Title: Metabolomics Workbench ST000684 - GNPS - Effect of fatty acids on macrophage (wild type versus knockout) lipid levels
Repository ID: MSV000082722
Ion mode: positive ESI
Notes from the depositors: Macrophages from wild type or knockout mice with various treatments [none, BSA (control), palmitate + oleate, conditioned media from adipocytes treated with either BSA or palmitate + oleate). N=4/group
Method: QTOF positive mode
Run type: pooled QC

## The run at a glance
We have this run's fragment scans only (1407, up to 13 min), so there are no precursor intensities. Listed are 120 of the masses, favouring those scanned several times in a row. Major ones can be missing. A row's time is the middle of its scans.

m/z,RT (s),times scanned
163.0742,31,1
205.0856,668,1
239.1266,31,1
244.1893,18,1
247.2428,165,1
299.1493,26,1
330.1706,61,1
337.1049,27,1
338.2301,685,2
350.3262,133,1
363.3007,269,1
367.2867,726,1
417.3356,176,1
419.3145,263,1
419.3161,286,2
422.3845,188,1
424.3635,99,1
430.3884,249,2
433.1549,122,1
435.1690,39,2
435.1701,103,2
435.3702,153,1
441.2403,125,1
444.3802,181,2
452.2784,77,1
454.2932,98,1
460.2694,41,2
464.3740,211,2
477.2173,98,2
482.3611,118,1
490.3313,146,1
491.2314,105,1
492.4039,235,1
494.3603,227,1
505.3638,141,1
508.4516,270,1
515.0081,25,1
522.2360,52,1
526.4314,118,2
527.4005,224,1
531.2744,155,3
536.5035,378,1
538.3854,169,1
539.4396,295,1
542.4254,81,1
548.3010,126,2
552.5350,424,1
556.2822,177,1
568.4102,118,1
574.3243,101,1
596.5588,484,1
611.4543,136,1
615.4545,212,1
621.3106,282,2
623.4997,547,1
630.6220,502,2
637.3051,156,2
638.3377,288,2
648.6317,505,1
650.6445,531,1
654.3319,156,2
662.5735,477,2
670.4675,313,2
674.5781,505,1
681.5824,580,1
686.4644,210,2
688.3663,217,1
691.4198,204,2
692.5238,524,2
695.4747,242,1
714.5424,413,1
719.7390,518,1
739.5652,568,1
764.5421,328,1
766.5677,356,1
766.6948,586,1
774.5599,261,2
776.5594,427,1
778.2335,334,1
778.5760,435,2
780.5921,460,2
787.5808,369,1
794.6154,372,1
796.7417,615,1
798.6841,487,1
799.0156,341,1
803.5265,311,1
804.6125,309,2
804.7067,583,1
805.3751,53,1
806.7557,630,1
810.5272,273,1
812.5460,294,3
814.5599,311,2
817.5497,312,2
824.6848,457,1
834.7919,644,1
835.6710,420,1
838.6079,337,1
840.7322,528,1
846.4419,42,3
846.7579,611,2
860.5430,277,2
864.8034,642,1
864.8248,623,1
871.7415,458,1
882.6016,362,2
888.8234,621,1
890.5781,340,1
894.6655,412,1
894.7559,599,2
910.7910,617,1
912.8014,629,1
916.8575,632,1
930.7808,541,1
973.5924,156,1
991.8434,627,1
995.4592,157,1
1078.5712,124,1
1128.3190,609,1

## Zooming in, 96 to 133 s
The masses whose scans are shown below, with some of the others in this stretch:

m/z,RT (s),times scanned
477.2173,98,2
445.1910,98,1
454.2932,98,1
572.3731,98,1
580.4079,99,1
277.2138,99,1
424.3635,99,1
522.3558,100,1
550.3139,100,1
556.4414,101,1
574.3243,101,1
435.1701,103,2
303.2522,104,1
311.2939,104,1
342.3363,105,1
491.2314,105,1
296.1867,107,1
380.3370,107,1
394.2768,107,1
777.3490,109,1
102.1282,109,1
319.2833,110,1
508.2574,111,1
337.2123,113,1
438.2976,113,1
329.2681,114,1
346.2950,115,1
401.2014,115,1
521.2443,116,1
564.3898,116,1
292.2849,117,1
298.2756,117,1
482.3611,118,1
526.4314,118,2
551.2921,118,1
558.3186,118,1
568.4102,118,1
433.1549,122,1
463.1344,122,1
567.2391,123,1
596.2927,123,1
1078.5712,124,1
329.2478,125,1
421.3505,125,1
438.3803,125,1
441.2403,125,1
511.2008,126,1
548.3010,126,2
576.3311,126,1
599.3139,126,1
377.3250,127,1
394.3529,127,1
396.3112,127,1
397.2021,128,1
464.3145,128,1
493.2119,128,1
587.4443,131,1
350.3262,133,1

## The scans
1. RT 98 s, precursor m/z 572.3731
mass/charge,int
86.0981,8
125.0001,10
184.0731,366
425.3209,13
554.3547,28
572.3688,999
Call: Tentative composition C30H55NO7P+. (p = 0.65). Class: Glycerophospholipids.
Peak assignments:
m/z 184.0731 C5H15NO4P+
m/z 572.3688 C30H55NO7P+ (precursor)

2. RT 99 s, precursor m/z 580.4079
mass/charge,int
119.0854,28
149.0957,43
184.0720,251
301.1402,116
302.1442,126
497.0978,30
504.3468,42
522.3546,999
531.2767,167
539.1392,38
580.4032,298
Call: Not annotated.

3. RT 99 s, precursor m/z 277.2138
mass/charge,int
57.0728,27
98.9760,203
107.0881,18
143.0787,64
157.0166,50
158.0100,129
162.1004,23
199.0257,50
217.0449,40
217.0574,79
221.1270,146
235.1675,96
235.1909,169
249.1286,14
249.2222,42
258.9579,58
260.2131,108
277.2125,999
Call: Composition C16H30NaO2+; not identified further. This ion alone may not settle the call.

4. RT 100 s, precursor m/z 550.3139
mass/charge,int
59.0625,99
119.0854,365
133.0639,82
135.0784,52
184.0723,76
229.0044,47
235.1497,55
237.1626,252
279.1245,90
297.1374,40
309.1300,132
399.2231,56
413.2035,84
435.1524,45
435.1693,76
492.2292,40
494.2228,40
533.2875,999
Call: Neutral losses: NH3 to 533.2875. Candidate ion formulas, none certain: C28H44N3O8+ 0.51. Assuming C28H44N3O8+: fragment formulas: 533.2875 C28H41N2O8+, 309.1300 C11H21N2O8+, 237.1626 C18H21+, 133.0639 C9H9O+, 119.0854 C9H11+.

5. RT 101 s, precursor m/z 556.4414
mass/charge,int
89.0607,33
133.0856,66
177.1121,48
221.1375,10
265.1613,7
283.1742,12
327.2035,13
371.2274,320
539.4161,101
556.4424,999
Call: [M+NH4]+ of C28H58O9; a weak lead is Octaethylene glycol monododecyl ether, CCCCCCCCCCCCOCCOCCOCCOCCOCCOCCOCCOCCO or something close to it. (p = 0.51). Class: Organooxygen compounds.
Possible structures for C28H58O9 [M+NH4]+ (probability):
Octaethylene glycol monododecyl ether, CCCCCCCCCCCCOCCOCCOCCOCCOCCOCCOCCOCCO: 0.46
not listed: 0.54
Peak assignments:
m/z 133.0856 C6H13O3+
m/z 177.1121 C8H17O4+
m/z 371.2274 C16H35O9+ (loss of C12H27N)
m/z 539.4161 C28H59O9+ (loss of NH3)
m/z 556.4424 C28H62NO9+ (precursor)

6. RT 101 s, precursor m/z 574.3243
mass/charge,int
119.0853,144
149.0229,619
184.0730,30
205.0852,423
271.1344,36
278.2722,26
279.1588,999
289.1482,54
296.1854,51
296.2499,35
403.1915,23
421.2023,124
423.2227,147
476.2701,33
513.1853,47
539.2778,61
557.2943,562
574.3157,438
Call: Neutral losses: NH3 to 557.2943. Low-mass fragments fit 119.0853 C9H11+.

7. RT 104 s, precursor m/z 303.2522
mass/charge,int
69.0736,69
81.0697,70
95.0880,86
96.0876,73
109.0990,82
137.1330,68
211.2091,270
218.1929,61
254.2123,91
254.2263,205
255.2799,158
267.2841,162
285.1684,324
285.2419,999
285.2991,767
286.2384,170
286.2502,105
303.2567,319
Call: A weak lead: MG 14:0, C17H34O4, [M+H]+.

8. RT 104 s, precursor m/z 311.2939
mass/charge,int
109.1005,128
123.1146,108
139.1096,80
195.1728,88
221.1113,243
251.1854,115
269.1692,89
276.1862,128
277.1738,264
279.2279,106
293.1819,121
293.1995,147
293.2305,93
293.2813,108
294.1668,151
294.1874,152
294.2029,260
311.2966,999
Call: Neutral losses: H2O to 293.2813. Low-mass fragments fit 109.1005 C8H13+.

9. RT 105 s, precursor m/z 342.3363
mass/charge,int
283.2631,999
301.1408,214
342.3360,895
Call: [M]+ of C21H44NO2; a weak lead is hexadecanoylcholine, CCCCCCCCCCCCCCCC(=O)OCC[N+](C)(C)C or something close to it. (p = 0.53). Class: Organonitrogen compounds.
Peak assignments:
m/z 283.2631 C18H35O2+ (loss of C3H9N)
m/z 342.3360 C21H44NO2+ (precursor)

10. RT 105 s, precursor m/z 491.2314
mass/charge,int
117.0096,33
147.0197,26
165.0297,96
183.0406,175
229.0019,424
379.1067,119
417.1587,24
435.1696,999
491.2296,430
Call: Tentative composition C23H41O7P2+. (p = 0.59). Class: Benzene and substituted derivatives.
Peak assignments:
m/z 229.0019 C5H11O6P2+
m/z 379.1067 C15H25O7P2+ (loss of C8H16)
m/z 435.1696 C19H33O7P2+ (loss of C4H8)
m/z 491.2296 C23H41O7P2+ (precursor)

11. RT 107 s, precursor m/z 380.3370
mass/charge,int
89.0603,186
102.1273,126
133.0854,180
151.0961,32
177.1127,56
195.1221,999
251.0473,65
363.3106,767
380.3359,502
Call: Likely 3,6,9,12-Tetraoxatetracosan-1-ol, CCCCCCCCCCCCOCCOCCOCCOCCO or a close isomer (C20H42O5, [M+NH4]+). (p = 0.79). Class: Organooxygen compounds.
Peak assignments:
m/z 195.1221 C8H19O5+ (loss of C12H27N)
m/z 363.3106 C20H43O5+ (loss of NH3)
m/z 380.3359 C20H46NO5+ (precursor)

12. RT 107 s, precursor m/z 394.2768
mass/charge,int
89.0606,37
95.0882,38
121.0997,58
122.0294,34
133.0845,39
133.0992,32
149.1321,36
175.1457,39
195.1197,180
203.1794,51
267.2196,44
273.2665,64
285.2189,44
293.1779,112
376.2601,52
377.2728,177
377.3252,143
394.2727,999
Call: Low-mass fragments fit 149.1321 C11H17+.

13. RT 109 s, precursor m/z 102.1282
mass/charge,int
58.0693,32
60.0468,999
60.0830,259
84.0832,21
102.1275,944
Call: Tentative composition C6H16N+. Possibly formed in the source.

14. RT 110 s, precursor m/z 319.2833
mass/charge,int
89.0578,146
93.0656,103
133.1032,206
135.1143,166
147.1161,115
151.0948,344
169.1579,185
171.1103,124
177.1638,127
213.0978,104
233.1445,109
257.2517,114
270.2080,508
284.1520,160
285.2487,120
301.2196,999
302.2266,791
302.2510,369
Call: No confident match or formula.

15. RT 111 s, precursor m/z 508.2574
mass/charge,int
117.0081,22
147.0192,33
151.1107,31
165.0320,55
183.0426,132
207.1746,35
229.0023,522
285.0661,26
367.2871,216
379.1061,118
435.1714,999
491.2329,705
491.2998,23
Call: Tentative composition C23H44NO7P2+. (p = 0.57).
Peak assignments:
m/z 229.0023 C5H11O6P2+
m/z 379.1061 C15H25O7P2+ (loss of C8H19N)
m/z 435.1714 C19H33O7P2+ (loss of C4H11N)
m/z 491.2329 C23H41O7P2+ (loss of NH3)

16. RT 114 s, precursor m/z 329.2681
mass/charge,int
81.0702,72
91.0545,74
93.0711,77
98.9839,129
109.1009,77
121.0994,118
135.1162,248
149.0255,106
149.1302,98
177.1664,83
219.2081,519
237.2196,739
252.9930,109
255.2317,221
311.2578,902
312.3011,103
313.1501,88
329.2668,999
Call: Composition C19H37O4+; not identified further. A better scan would help confirm this.

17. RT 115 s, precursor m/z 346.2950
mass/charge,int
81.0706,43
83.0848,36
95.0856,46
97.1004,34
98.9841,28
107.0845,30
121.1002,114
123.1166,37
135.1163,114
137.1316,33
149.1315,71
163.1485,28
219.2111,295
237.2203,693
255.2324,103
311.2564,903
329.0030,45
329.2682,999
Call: Ion C19H40NO4+, likely [M+NH4]+ of C19H36O4; structure open. (p = 0.98). Class: Glycerolipids.
Peak assignments:
m/z 81.0706 C6H9+
m/z 95.0856 C7H11+
m/z 121.1002 C9H13+
m/z 135.1163 C10H15+
m/z 149.1315 C11H17+
m/z 219.2111 C16H27+
m/z 237.2203 C16H29O+
m/z 255.2324 C16H31O2+ (loss of C3H9NO2)
m/z 311.2564 C19H35O3+ (loss of H2O + NH3)
m/z 329.2682 C19H37O4+ (loss of NH3)

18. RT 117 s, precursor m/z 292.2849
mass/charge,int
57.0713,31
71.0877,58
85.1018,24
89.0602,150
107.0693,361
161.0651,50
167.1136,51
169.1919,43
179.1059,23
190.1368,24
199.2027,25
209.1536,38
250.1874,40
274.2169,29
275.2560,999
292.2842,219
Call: Low-mass fragments fit 107.0693 C4H11O3+, 89.0602 C4H9O2+. Possible markers: 89.0602 (polyethylene glycol unit).

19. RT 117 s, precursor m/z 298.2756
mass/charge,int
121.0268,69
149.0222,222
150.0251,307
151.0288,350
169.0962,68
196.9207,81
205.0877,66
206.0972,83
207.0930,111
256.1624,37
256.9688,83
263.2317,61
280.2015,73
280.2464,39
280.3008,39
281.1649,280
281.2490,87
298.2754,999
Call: Tentative composition C18H36NO2+. A better scan would help confirm this.

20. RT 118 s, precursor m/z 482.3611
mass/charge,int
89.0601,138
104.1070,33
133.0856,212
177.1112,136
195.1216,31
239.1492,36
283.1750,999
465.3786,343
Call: Tentative composition C24H53NO6P+.

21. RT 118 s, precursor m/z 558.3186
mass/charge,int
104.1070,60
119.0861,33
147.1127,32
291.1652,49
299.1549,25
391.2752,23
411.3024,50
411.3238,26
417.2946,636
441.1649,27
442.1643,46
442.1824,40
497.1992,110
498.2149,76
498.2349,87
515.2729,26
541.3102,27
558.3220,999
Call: Tentative composition C28H49NO8P+.

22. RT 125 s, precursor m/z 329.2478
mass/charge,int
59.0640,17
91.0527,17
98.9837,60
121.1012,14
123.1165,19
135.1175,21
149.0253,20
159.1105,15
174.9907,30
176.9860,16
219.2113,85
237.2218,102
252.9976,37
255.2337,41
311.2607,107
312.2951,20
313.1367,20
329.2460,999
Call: Low-mass fragments fit 135.1175 C10H15+, 123.1165 C9H15+, 121.1012 C9H13+.

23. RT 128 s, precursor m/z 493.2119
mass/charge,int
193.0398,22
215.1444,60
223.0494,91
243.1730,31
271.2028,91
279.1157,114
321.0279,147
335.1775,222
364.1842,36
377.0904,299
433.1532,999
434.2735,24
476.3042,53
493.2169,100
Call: Candidate ion formulas, none certain: C17H34N4NaO11+ 0.15.

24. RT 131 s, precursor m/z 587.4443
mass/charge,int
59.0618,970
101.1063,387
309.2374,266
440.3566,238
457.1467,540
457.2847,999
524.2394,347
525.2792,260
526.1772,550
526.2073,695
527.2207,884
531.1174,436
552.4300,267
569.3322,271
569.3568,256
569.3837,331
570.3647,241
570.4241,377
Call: Low-mass fragments fit 101.1063 C5H13N2+.

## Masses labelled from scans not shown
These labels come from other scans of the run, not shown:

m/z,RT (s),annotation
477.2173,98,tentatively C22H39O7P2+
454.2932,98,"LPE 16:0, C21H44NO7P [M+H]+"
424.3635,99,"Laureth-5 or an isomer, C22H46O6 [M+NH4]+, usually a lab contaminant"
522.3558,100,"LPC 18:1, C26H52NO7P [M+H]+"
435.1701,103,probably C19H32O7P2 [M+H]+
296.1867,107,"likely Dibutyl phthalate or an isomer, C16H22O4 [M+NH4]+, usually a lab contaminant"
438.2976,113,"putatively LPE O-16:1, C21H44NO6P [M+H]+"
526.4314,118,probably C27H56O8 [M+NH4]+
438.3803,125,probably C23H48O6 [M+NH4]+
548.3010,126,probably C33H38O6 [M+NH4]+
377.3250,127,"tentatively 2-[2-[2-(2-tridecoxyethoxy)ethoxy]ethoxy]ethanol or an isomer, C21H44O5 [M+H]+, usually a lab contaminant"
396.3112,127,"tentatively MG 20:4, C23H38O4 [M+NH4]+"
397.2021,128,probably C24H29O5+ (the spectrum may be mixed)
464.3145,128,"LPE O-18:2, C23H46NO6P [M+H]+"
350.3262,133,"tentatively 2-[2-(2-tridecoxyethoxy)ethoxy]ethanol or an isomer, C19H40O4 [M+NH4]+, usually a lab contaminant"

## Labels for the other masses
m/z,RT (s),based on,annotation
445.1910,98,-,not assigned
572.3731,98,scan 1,tentatively C30H55NO7P+
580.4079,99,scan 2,not assigned
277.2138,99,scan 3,probably C16H30NaO2+
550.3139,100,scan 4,not assigned
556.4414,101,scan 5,"tentatively Octaethylene glycol monododecyl ether or an isomer, C28H58O9 [M+NH4]+, usually a lab contaminant"
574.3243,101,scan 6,not assigned
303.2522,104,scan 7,"tentatively MG 14:0, C17H34O4 [M+H]+"
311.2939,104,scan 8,not assigned
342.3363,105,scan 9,"tentatively hexadecanoylcholine or an isomer, C21H44NO2 [M]+"
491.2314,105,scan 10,tentatively C23H41O7P2+
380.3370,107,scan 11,"likely 3,6,9,12-Tetraoxatetracosan-1-ol or an isomer, C20H42O5 [M+NH4]+, usually a lab contaminant"
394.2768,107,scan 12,not assigned
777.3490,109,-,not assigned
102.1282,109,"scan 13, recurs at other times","tentatively C6H16N+ (perhaps background, or a peak's tail)"
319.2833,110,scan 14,not assigned
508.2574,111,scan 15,tentatively C23H44NO7P2+
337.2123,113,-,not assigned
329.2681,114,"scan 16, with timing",probably [M+H]+ of the molecule that gives 346.2950 (C19H36O4)
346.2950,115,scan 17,probably C19H36O4 [M+NH4]+
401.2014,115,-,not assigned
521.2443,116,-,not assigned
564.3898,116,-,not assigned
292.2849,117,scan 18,not assigned
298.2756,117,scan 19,tentatively C18H36NO2+
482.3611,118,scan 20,tentatively C24H53NO6P+
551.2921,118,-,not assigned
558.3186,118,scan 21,tentatively C28H49NO8P+
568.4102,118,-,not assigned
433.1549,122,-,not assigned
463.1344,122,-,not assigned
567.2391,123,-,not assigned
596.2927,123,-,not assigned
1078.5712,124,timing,probably [2M+NH4]+ of the molecule that gives 548.3010 (C33H38O6)
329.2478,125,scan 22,not assigned
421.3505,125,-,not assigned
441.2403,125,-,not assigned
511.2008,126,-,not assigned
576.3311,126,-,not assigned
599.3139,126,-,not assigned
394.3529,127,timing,"probably [M+NH4]+ of the molecule that gives 377.3250 (C21H44O5), usually a lab contaminant"
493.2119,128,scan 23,not assigned
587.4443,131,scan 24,not assigned

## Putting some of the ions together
- At 115 s, 2 masses probably come from one molecule, C19H36O4: 346.2950 [M+NH4]+ and 329.2681 [M+H]+.
- At 126 s, 2 masses probably come from one molecule, C33H38O6: 548.3010 [M+NH4]+ and 1078.5712 [2M+NH4]+.
- At 127 s, 2 masses probably come from one molecule, tentatively 2-[2-[2-(2-tridecoxyethoxy)ethoxy]ethoxy]ethanol or an isomer (C21H44O5), usually a lab contaminant: 377.3250 [M+H]+ and 394.3529 [M+NH4]+.